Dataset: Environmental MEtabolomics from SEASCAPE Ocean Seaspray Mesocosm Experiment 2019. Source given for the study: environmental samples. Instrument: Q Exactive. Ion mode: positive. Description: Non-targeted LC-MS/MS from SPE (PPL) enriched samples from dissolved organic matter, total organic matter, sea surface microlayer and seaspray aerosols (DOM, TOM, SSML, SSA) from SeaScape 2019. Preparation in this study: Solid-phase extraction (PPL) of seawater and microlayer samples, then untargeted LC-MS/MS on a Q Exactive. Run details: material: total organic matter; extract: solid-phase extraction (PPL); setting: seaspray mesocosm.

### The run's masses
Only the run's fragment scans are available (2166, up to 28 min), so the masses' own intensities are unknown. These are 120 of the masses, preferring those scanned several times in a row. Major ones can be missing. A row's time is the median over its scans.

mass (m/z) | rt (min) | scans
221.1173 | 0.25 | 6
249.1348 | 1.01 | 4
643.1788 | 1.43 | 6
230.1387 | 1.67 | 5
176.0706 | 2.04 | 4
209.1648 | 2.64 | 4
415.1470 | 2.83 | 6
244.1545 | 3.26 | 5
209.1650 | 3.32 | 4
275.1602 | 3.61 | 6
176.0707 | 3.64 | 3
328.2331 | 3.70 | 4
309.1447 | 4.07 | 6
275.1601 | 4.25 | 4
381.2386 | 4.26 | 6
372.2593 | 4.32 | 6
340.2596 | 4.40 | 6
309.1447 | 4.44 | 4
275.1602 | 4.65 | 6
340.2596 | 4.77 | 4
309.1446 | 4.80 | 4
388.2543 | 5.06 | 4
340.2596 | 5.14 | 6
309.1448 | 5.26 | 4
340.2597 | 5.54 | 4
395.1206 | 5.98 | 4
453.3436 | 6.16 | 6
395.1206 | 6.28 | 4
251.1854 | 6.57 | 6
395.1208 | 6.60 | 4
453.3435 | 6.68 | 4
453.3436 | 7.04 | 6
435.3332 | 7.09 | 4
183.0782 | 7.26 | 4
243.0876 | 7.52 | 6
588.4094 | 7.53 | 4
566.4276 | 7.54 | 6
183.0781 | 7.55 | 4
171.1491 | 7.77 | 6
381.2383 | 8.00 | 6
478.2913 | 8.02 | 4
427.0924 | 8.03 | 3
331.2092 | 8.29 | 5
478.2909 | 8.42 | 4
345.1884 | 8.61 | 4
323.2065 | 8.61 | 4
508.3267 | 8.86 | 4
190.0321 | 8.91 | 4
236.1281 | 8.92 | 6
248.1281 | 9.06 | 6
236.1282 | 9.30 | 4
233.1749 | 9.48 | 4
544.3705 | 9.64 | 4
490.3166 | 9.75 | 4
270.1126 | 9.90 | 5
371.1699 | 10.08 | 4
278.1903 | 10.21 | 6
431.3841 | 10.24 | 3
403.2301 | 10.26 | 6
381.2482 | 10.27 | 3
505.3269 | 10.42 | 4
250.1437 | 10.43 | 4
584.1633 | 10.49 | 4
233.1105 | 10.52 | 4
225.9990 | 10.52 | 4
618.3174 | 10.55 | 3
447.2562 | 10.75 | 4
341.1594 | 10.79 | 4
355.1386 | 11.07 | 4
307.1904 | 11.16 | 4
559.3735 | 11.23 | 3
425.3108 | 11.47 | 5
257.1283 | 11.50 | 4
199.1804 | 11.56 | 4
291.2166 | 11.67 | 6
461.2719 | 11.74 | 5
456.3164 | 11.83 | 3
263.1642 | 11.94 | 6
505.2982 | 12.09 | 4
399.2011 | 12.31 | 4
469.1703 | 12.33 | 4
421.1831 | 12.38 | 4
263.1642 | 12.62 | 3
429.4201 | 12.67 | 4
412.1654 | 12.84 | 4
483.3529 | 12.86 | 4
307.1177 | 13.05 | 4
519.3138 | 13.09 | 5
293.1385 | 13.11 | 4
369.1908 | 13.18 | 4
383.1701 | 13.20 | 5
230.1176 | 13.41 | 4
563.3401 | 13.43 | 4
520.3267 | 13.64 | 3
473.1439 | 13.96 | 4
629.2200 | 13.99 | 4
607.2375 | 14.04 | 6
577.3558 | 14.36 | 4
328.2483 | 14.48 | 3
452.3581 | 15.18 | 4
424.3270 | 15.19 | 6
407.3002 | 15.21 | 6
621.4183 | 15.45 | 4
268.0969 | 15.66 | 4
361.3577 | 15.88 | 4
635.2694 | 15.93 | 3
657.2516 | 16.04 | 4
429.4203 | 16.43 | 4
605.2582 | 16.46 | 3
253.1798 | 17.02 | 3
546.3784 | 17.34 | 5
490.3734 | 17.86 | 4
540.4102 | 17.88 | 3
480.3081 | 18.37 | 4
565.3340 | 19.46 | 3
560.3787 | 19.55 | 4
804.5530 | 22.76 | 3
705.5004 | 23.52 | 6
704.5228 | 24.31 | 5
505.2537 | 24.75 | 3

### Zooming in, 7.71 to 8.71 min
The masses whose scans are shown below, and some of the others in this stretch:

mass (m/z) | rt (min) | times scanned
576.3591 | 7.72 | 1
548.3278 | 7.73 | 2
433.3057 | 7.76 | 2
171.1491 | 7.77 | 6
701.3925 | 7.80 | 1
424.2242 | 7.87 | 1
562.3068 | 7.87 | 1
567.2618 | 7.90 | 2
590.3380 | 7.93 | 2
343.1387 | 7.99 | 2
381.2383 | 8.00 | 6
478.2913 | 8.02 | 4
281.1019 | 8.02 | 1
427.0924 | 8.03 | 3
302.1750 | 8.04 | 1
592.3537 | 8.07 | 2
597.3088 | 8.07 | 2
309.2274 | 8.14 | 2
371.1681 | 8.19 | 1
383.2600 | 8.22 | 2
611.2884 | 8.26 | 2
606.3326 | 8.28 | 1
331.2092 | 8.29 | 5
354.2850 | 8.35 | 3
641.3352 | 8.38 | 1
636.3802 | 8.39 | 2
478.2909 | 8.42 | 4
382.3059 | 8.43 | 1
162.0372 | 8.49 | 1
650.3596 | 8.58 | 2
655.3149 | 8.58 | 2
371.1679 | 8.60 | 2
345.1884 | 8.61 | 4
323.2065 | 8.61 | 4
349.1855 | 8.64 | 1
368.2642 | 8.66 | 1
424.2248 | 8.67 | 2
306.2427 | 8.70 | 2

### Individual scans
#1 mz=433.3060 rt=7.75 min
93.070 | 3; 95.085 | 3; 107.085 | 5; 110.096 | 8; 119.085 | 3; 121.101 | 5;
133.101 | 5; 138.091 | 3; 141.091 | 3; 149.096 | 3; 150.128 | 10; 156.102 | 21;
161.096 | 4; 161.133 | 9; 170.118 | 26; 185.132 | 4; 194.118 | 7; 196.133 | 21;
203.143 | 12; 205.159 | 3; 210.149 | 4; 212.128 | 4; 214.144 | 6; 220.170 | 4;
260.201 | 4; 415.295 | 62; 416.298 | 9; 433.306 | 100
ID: Ion formula C25H41N2O4+; adduct and structure open.
Assigned peaks:
  93.070 C7H9+
  95.085 C7H11+
  107.085 C8H11+
  110.096 C7H12N+
  119.085 C9H11+
  121.101 C9H13+
  133.101 C10H13+
  138.091 C8H12NO+
  141.091 C8H13O2+
  149.096 C10H13O+
  150.128 C10H16N+
  156.102 C8H14NO2+
  161.096 C11H13O+
  161.133 C12H17+
  170.118 C9H16NO2+
  185.132 C14H17+
  194.118 C11H16NO2+
  196.133 C11H18NO2+
  203.143 C14H19O+
  205.159 C14H21O+
  210.149 C12H20NO2+
  212.128 C11H18NO3+
  214.144 C11H20NO3+
  220.170 C14H22NO+
  260.201 C17H26NO+ (loss of C8H15NO3)
  415.295 C25H39N2O3+ (loss of H2O)
  433.306 C25H41N2O4+ (precursor)

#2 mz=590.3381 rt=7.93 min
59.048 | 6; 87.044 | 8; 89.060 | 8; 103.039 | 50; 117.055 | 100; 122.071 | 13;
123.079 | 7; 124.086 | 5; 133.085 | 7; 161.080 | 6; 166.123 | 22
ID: Ion formula C25H52NO14+; adduct and structure open. Likely class: Carboxylic acids and derivatives.
Assigned peaks:
  59.048 C3H7O+
  87.044 C4H7O2+
  89.060 C4H9O2+
  103.039 C4H7O3+
  117.055 C5H9O3+
  133.085 C6H13O3+
  166.123 C10H16NO+

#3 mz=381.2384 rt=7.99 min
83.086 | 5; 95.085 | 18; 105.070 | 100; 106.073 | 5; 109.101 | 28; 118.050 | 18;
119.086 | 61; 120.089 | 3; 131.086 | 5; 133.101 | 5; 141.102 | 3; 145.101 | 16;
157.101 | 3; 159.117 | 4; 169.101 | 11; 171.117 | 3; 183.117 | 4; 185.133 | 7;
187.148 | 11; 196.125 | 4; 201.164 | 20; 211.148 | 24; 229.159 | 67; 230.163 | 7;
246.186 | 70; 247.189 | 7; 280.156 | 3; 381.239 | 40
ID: Level 4: C20H32N2O5 | [M+H]+.
Assigned peaks:
  83.086 C6H11+
  95.085 C7H11+
  105.070 C8H9+
  109.101 C8H13+
  118.050 C4H8NO3+
  119.086 C9H11+
  131.086 C10H11+
  133.101 C10H13+
  145.101 C11H13+
  169.101 C13H13+
  185.133 C14H17+ (loss of C6H16N2O5)
  187.148 C14H19+ (loss of C6H14N2O5)
  201.164 C15H21+ (loss of C5H12N2O5)
  229.159 C16H21O+ (loss of C4H12N2O4)
  246.186 C16H24NO+ (loss of C4H9NO4)
  381.239 C20H33N2O5+ (precursor)

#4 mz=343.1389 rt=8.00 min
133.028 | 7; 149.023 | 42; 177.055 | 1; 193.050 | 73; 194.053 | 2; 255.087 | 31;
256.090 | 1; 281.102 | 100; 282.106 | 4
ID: Ion C16H23O8+, likely [M+H]+ of C16H22O8; structure open. Likely class: Benzene and substituted derivatives.
Assigned peaks:
  133.028 C8H5O2+
  149.023 C8H5O3+ (loss of C8H18O5)
  193.050 C10H9O4+ (loss of C6H14O4)
  255.087 C12H15O6+ (loss of C4H8O2)
  281.102 C14H17O6+ (loss of C2H6O2)
Candidates for C16H22O8 [M+H]+, with the chance of each:
  0.11 bis[2-(2-hydroxyethoxy)ethyl] benzene-1,3-dicarboxylate, O=C(OCCOCCO)c1cccc(C(=O)OCCOCCO)c1
  0.10 bis[2-(2-hydroxyethoxy)ethyl] benzene-1,4-dicarboxylate, O=C(OCCOCCO)c1ccc(C(=O)OCCOCCO)cc1
  0.79 none of these

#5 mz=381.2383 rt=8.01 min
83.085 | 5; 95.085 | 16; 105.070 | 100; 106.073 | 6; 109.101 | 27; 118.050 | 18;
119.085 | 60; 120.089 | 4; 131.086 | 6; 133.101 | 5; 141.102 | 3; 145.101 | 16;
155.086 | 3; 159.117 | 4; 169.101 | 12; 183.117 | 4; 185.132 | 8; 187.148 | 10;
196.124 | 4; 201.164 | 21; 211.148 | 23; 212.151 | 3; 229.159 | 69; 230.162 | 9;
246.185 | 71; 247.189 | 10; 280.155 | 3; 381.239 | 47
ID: The ion is best explained as C20H33N2O5+.
Assigned peaks:
  83.085 C6H11+
  95.085 C7H11+
  105.070 C8H9+
  109.101 C8H13+
  118.050 C4H8NO3+
  119.085 C9H11+
  131.086 C10H11+
  133.101 C10H13+
  145.101 C11H13+
  169.101 C13H13+
  183.117 C14H15+
  185.132 C14H17+ (loss of C6H16N2O5)
  187.148 C14H19+ (loss of C6H14N2O5)
  201.164 C15H21+ (loss of C5H12N2O5)
  229.159 C16H21O+ (loss of C4H12N2O4)
  246.185 C16H24NO+ (loss of C4H9NO4)
  381.239 C20H33N2O5+ (precursor)

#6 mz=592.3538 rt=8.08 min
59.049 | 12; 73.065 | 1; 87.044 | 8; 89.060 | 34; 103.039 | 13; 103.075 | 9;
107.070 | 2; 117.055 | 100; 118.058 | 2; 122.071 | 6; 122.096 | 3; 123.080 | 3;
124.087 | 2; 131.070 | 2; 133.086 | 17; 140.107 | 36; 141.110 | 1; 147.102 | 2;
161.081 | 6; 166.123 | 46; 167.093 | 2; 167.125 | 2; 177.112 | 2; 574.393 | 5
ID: Ion formula C25H54NO14+; adduct and structure open.
Assigned peaks:
  59.049 C3H7O+
  87.044 C4H7O2+
  89.060 C4H9O2+
  103.039 C4H7O3+
  103.075 C5H11O2+
  117.055 C5H9O3+
  133.086 C6H13O3+
  161.081 C7H13O4+
  166.123 C10H16NO+

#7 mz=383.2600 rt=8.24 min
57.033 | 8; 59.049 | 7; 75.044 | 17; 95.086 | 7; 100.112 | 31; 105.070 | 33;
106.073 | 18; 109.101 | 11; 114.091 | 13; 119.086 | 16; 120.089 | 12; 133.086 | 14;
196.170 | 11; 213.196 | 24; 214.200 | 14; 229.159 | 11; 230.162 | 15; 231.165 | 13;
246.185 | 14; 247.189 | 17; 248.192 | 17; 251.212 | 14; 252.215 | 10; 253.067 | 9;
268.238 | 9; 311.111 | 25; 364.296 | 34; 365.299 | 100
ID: By mass alone: 133.086 C6H13O3+, 119.086 C9H11+, 114.091 C6H12NO+, 109.101 C8H13+, 105.070 C8H9+, 100.112 C6H14N+, 95.086 C7H11+, 75.044 C3H7O2+, 59.049 C3H7O+, 57.033 C3H5O+. No formula scored well. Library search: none.

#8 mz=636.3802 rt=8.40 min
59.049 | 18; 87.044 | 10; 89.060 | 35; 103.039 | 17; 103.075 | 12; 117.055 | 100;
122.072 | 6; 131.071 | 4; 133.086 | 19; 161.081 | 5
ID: Likely COC(=O)COCCOCCOCCOCCOCCOCCOCCOCCOCCOCCOCCOCCO (C27H54O15, [M+NH4]+). Likely class: Carboxylic acids and derivatives.
Assigned peaks:
  59.049 C3H7O+
  87.044 C4H7O2+
  89.060 C4H9O2+ from *CCOCCO
  103.039 C4H7O3+
  103.075 C5H11O2+
  117.055 C5H9O3+
  133.086 C6H13O3+ from *CCOCCOCCO
  161.081 C7H13O4+
Candidates for C27H54O15 [M+NH4]+, with the chance of each:
  0.73 COC(=O)COCCOCCOCCOCCOCCOCCOCCOCCOCCOCCOCCOCCO
  0.06 O=C(O)CCOCCOCCOCCOCCOCCOCCOCCOCCOCCOCCOCCOCCO
  0.21 none of these

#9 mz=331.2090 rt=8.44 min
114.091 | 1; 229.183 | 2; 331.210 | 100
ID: Ion formula C15H32NaO6+; adduct and structure open. This ion alone may not settle the call.

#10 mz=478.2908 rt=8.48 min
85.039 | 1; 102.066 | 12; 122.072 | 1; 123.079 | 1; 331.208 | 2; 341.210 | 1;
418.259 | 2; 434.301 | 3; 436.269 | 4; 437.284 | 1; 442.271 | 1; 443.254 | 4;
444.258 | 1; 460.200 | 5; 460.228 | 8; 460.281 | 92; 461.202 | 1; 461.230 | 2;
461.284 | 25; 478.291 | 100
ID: Ion C25H40N3O6+, likely [M+H]+ of C25H39N3O6; structure open.
Assigned peaks:
  102.066 C3H8N3O+
  436.269 C24H38NO6+ (loss of CH2N2)
  443.254 C25H35N2O5+ (loss of H2O + NH3)
  460.281 C25H38N3O5+ (loss of H2O)
  478.291 C25H40N3O6+ (precursor)

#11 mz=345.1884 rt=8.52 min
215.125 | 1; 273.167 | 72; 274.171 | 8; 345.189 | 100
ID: Ion C15H30NaO7+, likely [M+Na]+ of C15H30O7; structure open.
Assigned peaks:
  273.167 C12H26NaO5+ (loss of C3H4O2)
  345.189 C15H30NaO7+ (precursor)
Candidates for C15H30O7 [M+Na]+, with the chance of each:
  0.22 CC(O)COC(C)COC(C)COC(C)COCCC(=O)O
  0.12 CC(O)COC(C)COC(C)COC(C)COC(C)C(=O)O (in silico)
  0.07 CCCCOCCOCCOCCOCCOCCC(=O)O
  0.59 none of these

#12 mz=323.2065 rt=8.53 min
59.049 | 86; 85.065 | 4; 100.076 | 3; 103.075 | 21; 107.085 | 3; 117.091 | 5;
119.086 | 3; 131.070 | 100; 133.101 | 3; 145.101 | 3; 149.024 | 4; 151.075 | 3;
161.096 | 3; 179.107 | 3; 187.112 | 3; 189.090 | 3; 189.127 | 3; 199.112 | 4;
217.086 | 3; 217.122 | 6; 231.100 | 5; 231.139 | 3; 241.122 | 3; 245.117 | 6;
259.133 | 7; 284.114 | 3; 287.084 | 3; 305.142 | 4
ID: Appears at about the same time as scan 11, and together they fit one molecule, C15H30O7, as [M+Na]+ there and [M+H]+ here. So this ion is probably C15H31O7+.
Assigned peaks:
  59.049 C3H7O+
  85.065 C5H9O+
  103.075 C5H11O2+
  117.091 C6H13O2+
  131.070 C6H11O3+ (loss of C9H20O4)
Candidates for C15H30O7 [M+H]+, with the chance of each:
  0.14 CC(O)COC(C)COC(C)COC(C)COC(C)C(=O)O (in silico)
  0.86 none of these

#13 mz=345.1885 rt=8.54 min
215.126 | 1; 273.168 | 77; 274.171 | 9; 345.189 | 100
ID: Ion C15H30NaO7+, likely [M+Na]+ of C15H30O7; structure open.
Assigned peaks:
  273.168 C12H26NaO5+ (loss of C3H4O2)
  345.189 C15H30NaO7+ (precursor)
Candidates for C15H30O7 [M+Na]+, with the chance of each:
  0.22 CC(O)COC(C)COC(C)COC(C)COCCC(=O)O
  0.12 CC(O)COC(C)COC(C)COC(C)COC(C)C(=O)O (in silico)
  0.07 CCCCOCCOCCOCCOCCOCCC(=O)O
  0.59 none of these

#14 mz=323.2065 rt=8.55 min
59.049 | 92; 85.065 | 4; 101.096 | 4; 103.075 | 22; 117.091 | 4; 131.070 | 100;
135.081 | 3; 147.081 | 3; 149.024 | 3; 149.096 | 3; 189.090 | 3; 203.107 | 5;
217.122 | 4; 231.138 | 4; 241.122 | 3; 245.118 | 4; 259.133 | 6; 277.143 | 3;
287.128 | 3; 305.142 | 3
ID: Comes out with scan 11, and the two masses fit one molecule, C15H30O7, as [M+Na]+ there and [M+H]+ here. So this ion is probably C15H31O7+.
Assigned peaks:
  59.049 C3H7O+
  85.065 C5H9O+
  103.075 C5H11O2+
  131.070 C6H11O3+ (loss of C9H20O4)
Candidates for C15H30O7 [M+H]+, with the chance of each:
  0.16 CC(O)COC(C)COC(C)COC(C)COC(C)C(=O)O (in silico)
  0.03 CC(O)COC(C)COC(C)COC(C)COCCC(=O)O
  0.81 none of these

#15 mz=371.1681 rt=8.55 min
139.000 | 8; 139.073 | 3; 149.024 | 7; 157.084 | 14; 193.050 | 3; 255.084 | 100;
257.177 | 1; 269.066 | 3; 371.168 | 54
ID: Ion C16H28NaO8+, likely [M+Na]+ of C16H28O8; structure open.
Assigned peaks:
  139.000 C4H4NaO4+
  149.024 C8H5O3+
  157.084 C6H14NaO3+
  255.084 C10H16NaO6+ (loss of C6H12O2)
  371.168 C16H28NaO8+ (precursor)
Candidates for C16H28O8 [M+Na]+, with the chance of each:
  0.09 CCC(CO)(CO)COC(=O)C=CC(=O)OCC(CC)(CO)CO (in silico)
  0.08 bis(2,6-dihydroxyhexyl) but-2-enedioate, O=C(C=CC(=O)OCC(O)CCCCO)OCC(O)CCCCO
  0.03 bis(1,3-dimethoxy-2-methylpropan-2-yl) (Z)-but-2-enedioate, COCC(C)(COC)OC(=O)C=CC(=O)OC(C)(COC)COC
  0.80 none of these

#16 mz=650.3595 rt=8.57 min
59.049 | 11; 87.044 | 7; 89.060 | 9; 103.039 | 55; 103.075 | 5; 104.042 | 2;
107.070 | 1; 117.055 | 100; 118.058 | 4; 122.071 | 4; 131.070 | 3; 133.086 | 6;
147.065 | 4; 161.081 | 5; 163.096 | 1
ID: Likely COC(=O)COCCOCCOCCOCCOCCOCCOCCOCCOCCOCCOCCOCC(=O)O (C27H52O16, [M+NH4]+).
Assigned peaks:
  59.049 C3H7O+
  87.044 C4H7O2+
  89.060 C4H9O2+
  103.039 C4H7O3+
  103.075 C5H11O2+
  117.055 C5H9O3+ from *CCOCC(=O)OC
  133.086 C6H13O3+
  161.081 C7H13O4+ from *CCOCCOCC(=O)OC
Candidates for C27H52O16 [M+NH4]+, with the chance of each:
  0.71 COC(=O)COCCOCCOCCOCCOCCOCCOCCOCCOCCOCCOCCOCC(=O)O
  0.29 none of these

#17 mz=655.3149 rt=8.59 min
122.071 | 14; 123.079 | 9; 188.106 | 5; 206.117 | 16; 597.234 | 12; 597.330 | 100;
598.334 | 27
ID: Elutes with scan 16, and together they fit one molecule, C27H52O16, as [M+NH4]+ there and [M+Na]+ here. The ion is then C27H52NaO16+.

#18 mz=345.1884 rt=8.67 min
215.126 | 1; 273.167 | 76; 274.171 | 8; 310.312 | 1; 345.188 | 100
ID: Ion C15H30NaO7+, likely [M+Na]+ of C15H30O7; structure open.
Assigned peaks:
  273.167 C12H26NaO5+ (loss of C3H4O2)
  345.188 C15H30NaO7+ (precursor)
Candidates for C15H30O7 [M+Na]+, with the chance of each:
  0.22 CC(O)COC(C)COC(C)COC(C)COCCC(=O)O
  0.12 CC(O)COC(C)COC(C)COC(C)COC(C)C(=O)O (in silico)
  0.07 CCCCOCCOCCOCCOCCOCCC(=O)O
  0.59 none of these

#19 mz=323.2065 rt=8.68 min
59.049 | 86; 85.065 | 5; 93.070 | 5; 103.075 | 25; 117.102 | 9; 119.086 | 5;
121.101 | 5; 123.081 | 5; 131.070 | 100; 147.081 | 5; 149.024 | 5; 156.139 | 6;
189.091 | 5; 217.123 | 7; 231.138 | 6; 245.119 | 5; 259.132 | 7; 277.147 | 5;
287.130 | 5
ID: Elutes with scan 11, and together they fit one molecule, C15H30O7, as [M+Na]+ there and [M+H]+ here. That would make the ion C15H31O7+.
Assigned peaks:
  59.049 C3H7O+
  85.065 C5H9O+
  93.070 C7H9+
  103.075 C5H11O2+
  119.086 C9H11+
  121.101 C9H13+
  123.081 C8H11O+
  131.070 C6H11O3+ (loss of C9H20O4)
  147.081 C10H11O+
Candidates for C15H30O7 [M+H]+, with the chance of each:
  0.14 CC(O)COC(C)COC(C)COC(C)COC(C)C(=O)O (in silico)
  0.86 none of these

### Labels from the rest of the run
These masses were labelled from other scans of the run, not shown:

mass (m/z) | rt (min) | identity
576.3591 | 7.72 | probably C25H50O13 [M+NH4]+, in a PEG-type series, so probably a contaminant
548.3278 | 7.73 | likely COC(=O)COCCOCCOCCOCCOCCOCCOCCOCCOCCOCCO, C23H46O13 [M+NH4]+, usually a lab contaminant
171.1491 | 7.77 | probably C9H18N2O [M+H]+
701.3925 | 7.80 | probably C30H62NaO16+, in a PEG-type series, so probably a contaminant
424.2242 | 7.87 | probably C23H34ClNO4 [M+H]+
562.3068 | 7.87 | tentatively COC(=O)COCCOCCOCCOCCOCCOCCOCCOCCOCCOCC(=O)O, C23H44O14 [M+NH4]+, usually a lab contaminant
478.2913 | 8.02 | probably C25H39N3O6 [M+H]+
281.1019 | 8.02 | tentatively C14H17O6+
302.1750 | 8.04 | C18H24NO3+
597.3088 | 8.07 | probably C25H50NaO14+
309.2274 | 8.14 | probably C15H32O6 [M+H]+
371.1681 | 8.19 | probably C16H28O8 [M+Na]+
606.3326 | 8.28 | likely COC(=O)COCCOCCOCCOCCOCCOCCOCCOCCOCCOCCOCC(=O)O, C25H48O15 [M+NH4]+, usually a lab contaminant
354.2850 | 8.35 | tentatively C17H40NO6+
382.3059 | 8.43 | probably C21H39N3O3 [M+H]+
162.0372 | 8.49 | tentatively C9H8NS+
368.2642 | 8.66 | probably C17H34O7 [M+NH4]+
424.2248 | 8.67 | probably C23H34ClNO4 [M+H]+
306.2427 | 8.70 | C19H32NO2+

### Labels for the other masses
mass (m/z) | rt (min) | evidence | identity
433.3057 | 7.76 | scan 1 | C25H41N2O4+
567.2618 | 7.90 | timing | probably [M+Na]+ of the molecule that gives 562.3068 (tentatively COC(=O)COCCOCCOCCOCCOCCOCCOCCOCCOCCOCC(=O)O), usually a lab contaminant
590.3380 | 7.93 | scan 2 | C25H52NO14+
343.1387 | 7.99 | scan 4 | probably C16H22O8 [M+H]+
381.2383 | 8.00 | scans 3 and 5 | probably C20H32N2O5 [M+H]+
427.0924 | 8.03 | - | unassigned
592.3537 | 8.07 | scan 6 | C25H54NO14+, in a PEG-type series, so probably a contaminant
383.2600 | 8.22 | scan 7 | unassigned
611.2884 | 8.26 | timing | probably [M+Na]+ of the molecule that gives 606.3326 (C25H48O15), usually a lab contaminant
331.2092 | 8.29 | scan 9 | probably C15H32NaO6+
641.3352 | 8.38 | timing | probably [M+Na]+ of the molecule that gives 636.3802 (C27H54O15), usually a lab contaminant
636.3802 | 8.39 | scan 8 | likely COC(=O)COCCOCCOCCOCCOCCOCCOCCOCCOCCOCCOCCOCCO, C27H54O15 [M+NH4]+, usually a lab contaminant
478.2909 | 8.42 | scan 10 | probably C25H39N3O6 [M+H]+
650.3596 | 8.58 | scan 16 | likely COC(=O)COCCOCCOCCOCCOCCOCCOCCOCCOCCOCCOCCOCC(=O)O, C27H52O16 [M+NH4]+, usually a lab contaminant
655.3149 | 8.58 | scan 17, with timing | probably [M+Na]+ of the molecule that gives 650.3596 (C27H52O16), usually a lab contaminant
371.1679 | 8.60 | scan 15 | probably C16H28O8 [M+Na]+
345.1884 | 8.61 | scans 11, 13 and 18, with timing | probably [M+Na]+ of the molecule that gives 323.2065 (C15H30O7)
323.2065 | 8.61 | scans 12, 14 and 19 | probably C15H30O7 [M+H]+
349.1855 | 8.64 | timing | probably [M+H]+ of the molecule that gives 371.1679 (C16H28O8)

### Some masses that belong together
- At 7.87 min, 2 masses probably come from one molecule, tentatively COC(=O)COCCOCCOCCOCCOCCOCCOCCOCCOCCOCC(=O)O (C23H44O14), usually a lab contaminant: 562.3068 [M+NH4]+ and 567.2618 [M+Na]+.
- At 8.28 min, 2 masses probably come from one molecule, likely COC(=O)COCCOCCOCCOCCOCCOCCOCCOCCOCCOCCOCC(=O)O (C25H48O15), usually a lab contaminant: 606.3326 [M+NH4]+ and 611.2884 [M+Na]+.
- At 8.39 min, 2 masses probably come from one molecule, likely COC(=O)COCCOCCOCCOCCOCCOCCOCCOCCOCCOCCOCCOCCO (C27H54O15), usually a lab contaminant: 636.3802 [M+NH4]+ and 641.3352 [M+Na]+.
- At 8.58 min, 2 masses probably come from one molecule, likely COC(=O)COCCOCCOCCOCCOCCOCCOCCOCCOCCOCCOCCOCC(=O)O (C27H52O16), usually a lab contaminant: 650.3596 [M+NH4]+ and 655.3149 [M+Na]+.
- At 8.60 min, 2 masses probably come from one molecule, C16H28O8: 371.1679 [M+Na]+ and 349.1855 [M+H]+.
- At 8.61 min, 2 masses probably come from one molecule, C15H30O7: 323.2065 [M+H]+ and 345.1884 [M+Na]+.